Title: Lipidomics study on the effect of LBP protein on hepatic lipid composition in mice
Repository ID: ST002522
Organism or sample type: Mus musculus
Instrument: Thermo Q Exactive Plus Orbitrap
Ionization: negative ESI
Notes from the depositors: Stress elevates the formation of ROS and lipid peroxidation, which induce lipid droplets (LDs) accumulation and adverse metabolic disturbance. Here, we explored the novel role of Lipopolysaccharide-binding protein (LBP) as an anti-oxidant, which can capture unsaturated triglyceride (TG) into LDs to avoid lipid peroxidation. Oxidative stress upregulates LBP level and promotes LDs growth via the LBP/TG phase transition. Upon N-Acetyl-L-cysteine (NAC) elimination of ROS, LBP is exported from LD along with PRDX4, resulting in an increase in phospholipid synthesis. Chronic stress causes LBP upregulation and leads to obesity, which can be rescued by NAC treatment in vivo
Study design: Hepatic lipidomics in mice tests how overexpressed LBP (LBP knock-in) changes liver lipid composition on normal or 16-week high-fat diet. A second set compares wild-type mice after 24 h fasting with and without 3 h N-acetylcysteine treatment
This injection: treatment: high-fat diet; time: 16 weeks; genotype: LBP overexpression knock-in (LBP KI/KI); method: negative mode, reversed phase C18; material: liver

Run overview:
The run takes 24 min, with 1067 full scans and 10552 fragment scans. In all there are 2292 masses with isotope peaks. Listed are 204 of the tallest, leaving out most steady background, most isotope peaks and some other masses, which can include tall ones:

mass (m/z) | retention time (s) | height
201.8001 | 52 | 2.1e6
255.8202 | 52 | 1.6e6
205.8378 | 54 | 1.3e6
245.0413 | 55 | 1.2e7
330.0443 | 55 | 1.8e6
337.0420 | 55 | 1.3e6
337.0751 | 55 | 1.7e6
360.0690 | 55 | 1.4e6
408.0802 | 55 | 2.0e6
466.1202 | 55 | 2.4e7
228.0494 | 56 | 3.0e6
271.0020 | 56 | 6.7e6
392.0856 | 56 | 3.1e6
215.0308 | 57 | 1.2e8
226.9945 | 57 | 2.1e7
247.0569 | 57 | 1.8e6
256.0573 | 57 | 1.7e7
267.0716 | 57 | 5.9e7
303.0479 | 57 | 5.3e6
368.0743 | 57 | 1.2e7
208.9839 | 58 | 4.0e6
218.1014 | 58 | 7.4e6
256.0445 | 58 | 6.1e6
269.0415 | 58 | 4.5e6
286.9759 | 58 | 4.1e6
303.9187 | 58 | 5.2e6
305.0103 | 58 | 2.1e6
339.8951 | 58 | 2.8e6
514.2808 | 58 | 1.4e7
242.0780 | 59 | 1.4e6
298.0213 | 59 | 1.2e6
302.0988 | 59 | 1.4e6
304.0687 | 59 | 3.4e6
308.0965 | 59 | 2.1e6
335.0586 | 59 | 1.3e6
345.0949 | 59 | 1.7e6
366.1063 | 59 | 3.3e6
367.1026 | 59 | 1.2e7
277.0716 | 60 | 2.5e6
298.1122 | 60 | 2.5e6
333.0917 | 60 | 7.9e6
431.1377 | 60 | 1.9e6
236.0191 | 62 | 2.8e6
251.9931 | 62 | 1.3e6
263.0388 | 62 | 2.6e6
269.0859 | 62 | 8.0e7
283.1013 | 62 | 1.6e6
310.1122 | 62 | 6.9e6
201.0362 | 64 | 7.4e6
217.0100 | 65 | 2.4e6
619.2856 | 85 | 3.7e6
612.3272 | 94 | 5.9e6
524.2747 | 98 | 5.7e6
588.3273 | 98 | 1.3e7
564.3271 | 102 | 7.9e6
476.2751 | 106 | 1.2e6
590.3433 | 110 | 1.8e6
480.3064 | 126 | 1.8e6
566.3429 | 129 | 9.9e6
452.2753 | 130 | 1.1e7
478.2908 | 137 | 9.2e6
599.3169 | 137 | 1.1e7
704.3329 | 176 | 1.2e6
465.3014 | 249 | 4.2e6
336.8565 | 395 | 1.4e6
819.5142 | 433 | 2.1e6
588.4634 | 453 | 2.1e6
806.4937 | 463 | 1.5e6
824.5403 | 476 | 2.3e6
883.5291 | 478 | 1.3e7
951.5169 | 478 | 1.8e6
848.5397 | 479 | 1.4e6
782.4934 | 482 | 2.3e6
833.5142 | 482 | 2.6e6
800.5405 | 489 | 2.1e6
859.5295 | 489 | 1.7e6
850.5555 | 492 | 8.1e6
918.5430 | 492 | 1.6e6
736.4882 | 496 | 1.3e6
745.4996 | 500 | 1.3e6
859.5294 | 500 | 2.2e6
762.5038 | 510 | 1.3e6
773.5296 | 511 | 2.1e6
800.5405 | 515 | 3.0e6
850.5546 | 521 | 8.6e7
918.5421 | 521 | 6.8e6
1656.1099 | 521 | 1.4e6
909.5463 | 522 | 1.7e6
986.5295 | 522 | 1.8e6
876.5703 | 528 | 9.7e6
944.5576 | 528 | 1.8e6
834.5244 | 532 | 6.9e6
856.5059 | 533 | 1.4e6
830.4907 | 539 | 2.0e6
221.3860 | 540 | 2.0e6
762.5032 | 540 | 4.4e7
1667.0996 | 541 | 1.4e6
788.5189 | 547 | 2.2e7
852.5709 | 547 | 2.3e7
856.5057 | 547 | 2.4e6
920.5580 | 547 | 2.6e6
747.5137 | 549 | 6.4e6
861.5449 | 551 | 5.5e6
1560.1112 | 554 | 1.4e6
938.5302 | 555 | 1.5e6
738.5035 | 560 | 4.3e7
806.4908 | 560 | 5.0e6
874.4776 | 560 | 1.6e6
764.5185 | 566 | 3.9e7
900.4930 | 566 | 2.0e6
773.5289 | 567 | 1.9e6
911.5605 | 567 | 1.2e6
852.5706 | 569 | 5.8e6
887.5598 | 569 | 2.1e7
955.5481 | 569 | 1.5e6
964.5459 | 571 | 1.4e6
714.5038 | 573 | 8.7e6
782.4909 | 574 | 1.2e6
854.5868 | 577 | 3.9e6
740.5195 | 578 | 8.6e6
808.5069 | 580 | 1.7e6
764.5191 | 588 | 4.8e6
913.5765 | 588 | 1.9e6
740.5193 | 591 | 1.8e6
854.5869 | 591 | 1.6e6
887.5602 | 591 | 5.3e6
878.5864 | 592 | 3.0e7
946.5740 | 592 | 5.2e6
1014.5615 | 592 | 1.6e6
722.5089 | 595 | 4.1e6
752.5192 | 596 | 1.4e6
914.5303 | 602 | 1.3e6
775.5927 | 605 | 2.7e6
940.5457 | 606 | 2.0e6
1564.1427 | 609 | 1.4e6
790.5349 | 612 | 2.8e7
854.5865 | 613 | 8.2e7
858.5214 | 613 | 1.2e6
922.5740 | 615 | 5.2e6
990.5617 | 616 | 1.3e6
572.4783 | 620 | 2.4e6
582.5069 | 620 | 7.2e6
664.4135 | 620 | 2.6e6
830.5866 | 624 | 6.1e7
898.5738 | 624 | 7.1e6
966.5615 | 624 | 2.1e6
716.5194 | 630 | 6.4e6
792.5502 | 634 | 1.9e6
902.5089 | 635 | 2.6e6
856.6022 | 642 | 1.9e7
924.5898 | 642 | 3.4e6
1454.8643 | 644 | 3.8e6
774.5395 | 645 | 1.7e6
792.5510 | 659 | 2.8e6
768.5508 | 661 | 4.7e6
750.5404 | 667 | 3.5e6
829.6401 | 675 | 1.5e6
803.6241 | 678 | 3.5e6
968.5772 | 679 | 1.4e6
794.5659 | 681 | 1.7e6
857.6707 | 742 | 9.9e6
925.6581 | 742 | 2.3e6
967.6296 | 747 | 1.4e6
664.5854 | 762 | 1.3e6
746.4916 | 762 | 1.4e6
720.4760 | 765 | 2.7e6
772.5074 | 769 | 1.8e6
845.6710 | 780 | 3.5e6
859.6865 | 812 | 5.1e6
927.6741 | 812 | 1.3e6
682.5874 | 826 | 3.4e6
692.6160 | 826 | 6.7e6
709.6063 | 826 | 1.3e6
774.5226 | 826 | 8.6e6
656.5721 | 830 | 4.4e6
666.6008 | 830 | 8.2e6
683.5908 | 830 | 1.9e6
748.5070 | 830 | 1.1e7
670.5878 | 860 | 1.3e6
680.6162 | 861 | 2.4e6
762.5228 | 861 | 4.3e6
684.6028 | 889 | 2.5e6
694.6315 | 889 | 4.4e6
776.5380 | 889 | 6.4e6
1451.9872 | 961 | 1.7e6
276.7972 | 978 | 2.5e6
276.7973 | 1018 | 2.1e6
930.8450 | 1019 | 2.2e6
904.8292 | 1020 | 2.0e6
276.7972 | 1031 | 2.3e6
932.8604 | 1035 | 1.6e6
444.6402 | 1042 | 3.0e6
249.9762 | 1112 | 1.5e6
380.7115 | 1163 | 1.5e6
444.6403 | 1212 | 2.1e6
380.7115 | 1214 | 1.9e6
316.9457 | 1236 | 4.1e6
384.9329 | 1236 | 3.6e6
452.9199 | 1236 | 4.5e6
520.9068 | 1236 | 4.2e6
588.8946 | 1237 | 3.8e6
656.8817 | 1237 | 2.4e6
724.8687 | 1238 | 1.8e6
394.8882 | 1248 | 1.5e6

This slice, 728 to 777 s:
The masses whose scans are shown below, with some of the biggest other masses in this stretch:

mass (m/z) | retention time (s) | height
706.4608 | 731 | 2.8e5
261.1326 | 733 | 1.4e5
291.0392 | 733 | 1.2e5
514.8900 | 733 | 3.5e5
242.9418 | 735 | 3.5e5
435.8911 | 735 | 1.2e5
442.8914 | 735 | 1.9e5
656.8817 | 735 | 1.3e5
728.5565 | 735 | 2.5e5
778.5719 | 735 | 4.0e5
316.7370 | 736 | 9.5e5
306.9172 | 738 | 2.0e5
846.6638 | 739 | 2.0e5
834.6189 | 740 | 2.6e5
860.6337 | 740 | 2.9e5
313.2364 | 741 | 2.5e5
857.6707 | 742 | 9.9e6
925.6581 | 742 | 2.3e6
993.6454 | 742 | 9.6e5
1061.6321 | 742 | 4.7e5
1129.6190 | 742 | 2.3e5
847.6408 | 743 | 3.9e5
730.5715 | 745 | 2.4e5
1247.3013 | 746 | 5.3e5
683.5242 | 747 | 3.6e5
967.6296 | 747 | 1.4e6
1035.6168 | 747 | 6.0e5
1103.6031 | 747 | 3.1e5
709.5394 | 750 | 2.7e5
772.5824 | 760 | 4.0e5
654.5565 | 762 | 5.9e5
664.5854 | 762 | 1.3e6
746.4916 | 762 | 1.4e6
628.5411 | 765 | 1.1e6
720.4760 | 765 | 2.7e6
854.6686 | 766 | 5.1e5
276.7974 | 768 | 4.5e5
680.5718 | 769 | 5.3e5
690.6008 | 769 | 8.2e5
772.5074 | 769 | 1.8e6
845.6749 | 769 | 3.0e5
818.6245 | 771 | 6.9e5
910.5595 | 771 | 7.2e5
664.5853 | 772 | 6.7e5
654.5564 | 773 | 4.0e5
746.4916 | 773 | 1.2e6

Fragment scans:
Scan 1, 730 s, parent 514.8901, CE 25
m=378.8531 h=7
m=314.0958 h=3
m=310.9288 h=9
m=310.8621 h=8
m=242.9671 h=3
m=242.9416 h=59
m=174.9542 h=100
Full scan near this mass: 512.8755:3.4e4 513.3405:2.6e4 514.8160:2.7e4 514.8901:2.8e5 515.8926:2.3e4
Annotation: Reads as inorganic or metal-containing ion.

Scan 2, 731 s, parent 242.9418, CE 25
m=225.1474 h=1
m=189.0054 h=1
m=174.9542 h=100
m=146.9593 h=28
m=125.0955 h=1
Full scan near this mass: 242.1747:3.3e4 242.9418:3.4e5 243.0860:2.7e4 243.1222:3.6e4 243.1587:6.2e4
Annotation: Reads as inorganic or metal-containing ion. A better scan would help confirm this.

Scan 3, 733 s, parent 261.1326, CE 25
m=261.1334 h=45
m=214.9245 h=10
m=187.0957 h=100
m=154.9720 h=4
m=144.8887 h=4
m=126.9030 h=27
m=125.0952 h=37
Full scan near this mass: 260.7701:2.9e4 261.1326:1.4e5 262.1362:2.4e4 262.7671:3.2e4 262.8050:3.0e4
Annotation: Best ion formula, uncertain: C12H21O6-. This spectrum alone may not be enough to confirm it.

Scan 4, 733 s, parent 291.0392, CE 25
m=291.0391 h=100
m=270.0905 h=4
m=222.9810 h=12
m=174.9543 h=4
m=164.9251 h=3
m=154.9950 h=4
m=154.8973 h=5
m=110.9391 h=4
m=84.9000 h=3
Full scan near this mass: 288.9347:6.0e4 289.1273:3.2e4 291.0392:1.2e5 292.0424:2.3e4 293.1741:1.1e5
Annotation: Reads as inorganic or metal-containing ion.

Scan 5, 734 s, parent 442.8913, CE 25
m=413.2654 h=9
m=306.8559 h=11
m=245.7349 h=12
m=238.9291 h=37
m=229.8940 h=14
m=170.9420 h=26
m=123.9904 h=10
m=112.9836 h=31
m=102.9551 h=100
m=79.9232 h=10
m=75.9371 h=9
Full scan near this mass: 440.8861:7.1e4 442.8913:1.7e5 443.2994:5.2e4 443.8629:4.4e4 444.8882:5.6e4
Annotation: Reads as inorganic or metal-containing ion.

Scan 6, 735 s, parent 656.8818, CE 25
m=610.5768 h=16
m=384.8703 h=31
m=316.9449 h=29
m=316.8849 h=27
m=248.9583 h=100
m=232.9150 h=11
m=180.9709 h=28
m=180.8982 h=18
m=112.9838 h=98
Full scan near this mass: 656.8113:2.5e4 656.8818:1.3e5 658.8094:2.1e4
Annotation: Reads as inorganic or metal-containing ion.

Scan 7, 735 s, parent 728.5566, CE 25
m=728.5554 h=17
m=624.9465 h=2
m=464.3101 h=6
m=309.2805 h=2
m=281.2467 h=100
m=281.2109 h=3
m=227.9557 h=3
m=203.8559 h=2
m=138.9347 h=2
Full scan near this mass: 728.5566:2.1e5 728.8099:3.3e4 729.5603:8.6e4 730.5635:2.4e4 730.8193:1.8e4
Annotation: Fragment formulas: 464.3101 C23H47NO6P-, 281.2467 C18H33O2-. Ion C41H79NO7P-, likely [M-H]- of C41H80NO7P; structure open. Class: Glycerophospholipids.

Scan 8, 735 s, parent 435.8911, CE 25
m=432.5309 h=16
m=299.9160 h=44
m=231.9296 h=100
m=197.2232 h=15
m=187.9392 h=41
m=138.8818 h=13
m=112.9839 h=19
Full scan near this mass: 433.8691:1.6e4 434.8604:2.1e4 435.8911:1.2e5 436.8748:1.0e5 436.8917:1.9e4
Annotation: Reads as inorganic or metal-containing ion.

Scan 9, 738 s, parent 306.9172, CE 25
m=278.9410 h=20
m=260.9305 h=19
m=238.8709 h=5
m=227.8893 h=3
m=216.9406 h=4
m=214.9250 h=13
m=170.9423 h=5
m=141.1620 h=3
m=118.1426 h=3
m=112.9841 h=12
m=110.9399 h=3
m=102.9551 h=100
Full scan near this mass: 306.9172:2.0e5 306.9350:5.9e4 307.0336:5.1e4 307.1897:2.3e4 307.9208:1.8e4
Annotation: Reads as inorganic or metal-containing ion.

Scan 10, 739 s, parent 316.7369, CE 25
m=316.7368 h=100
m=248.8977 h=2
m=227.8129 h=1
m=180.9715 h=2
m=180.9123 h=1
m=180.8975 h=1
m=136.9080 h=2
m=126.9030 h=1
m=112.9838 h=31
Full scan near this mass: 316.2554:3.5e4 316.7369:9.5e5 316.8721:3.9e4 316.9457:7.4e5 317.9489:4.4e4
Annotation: Reads as inorganic or metal-containing ion.

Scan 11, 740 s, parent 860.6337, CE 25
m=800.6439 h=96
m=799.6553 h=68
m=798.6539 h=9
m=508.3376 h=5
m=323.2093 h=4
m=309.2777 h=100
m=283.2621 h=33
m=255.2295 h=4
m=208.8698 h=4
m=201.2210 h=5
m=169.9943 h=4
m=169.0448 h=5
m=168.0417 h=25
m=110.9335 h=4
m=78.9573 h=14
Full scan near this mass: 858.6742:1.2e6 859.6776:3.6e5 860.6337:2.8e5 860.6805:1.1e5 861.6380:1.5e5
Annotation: Assigned ions: 508.3376 C25H51NO7P-, 309.2777 C20H37O2-, 283.2621 C18H35O2-, 168.0417 C4H11NO4P-. Best ion formula, uncertain: C47H91NO10P-.

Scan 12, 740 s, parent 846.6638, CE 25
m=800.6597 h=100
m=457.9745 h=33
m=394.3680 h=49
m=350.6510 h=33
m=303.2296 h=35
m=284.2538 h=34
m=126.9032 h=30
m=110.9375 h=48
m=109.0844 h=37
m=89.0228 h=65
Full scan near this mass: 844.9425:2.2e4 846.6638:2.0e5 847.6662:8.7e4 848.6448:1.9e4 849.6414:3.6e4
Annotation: Best ion formula, uncertain: C47H92NO11-.

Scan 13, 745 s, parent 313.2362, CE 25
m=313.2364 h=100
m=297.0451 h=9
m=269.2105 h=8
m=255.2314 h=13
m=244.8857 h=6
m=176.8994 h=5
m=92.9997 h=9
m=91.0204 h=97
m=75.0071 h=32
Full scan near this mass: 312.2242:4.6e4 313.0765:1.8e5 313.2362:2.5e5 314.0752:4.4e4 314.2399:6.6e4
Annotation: Best ion formula, uncertain: C18H33O4-. A better scan would help confirm this.

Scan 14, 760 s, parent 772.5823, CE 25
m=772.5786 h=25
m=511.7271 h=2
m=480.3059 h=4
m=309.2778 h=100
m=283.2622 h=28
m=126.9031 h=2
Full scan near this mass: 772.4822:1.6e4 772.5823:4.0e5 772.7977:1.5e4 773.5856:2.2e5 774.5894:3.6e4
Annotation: Assigned ions: 309.2778 C20H37O2-, 283.2622 C18H35O2-. Ion C43H83NO8P-, likely [M-H]- of C43H84NO8P; structure open.

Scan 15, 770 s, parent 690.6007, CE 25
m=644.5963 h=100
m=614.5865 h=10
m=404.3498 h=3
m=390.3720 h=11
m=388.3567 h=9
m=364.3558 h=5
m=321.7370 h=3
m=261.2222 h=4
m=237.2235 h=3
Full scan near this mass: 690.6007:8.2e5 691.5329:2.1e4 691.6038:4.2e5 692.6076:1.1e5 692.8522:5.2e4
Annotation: Fragments: 390.3720 C26H48NO-, 388.3567 C26H46NO-, 364.3558 C24H46NO-. Ion formula C43H80NO5-; adduct and structure open.

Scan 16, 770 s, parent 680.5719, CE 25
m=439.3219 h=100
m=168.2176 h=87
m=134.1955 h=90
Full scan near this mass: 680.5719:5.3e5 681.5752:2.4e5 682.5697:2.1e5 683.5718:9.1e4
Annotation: Best ion formula, uncertain: C42H79ClNO3-. Another ion of the same compound would help confirm this. Some main peaks are unassigned, so the spectrum may be mixed.

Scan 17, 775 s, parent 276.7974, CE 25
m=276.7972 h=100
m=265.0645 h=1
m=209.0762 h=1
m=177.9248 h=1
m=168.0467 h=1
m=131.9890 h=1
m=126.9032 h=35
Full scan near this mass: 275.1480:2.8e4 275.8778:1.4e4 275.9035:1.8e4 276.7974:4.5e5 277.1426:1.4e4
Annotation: Reads as inorganic or metal-containing ion. A better scan would help confirm this.

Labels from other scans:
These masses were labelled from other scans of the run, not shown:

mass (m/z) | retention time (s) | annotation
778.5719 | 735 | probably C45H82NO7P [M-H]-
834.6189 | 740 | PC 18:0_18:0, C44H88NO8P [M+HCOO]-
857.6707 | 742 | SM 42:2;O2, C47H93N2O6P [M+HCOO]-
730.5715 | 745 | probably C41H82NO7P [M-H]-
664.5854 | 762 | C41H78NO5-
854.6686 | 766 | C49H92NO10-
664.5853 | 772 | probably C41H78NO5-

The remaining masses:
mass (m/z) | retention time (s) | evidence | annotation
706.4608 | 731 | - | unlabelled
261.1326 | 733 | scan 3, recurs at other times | tentatively C12H21O6- (perhaps background, or a peak's tail)
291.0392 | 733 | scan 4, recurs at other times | probably an inorganic or metal-containing ion (perhaps background, or a peak's tail)
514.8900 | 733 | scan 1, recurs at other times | probably an inorganic or metal-containing ion (perhaps background, or a peak's tail)
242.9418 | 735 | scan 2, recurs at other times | probably an inorganic or metal-containing ion (perhaps background, or a peak's tail)
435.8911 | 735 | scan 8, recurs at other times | probably an inorganic or metal-containing ion (perhaps background, or a peak's tail)
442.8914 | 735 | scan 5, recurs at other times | probably an inorganic or metal-containing ion (perhaps background, or a peak's tail)
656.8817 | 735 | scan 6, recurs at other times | probably an inorganic or metal-containing ion (perhaps background, or a peak's tail)
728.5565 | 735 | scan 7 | probably C41H80NO7P [M-H]-
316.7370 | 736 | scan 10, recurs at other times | probably an inorganic or metal-containing ion (perhaps background, or a peak's tail)
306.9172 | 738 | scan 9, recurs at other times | probably an inorganic or metal-containing ion (perhaps background, or a peak's tail)
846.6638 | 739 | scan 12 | tentatively C47H92NO11-
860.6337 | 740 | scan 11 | tentatively C47H91NO10P-
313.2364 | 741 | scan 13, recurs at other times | tentatively C18H33O4- (perhaps background, or a peak's tail)
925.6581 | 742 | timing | probably [M+HCOO+HCOONa]- of the molecule that gives 857.6707 (SM 42:2;O2)
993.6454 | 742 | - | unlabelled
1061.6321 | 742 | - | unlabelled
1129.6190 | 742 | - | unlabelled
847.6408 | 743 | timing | probably [M+Cl]- of the molecule that gives 857.6707 (SM 42:2;O2)
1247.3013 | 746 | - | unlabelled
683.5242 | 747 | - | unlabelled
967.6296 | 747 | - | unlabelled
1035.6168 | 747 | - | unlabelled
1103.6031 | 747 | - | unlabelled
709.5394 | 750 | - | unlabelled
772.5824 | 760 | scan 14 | probably C43H84NO8P [M-H]-
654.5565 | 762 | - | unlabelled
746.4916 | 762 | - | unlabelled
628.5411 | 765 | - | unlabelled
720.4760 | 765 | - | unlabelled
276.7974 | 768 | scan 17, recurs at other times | probably an inorganic or metal-containing ion (perhaps background, or a peak's tail)
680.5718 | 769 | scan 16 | tentatively C42H79ClNO3- (the spectrum may be mixed)
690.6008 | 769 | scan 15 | probably C43H80NO5-
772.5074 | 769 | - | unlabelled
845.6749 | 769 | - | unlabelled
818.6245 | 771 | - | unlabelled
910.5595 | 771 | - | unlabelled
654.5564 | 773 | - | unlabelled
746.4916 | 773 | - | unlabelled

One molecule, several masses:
- At 742 s, 3 masses probably come from one molecule, SM 42:2;O2 (C47H93N2O6P): 857.6707 [M+HCOO]-, 847.6408 [M+Cl]- and 925.6581 [M+HCOO+HCOONa]-.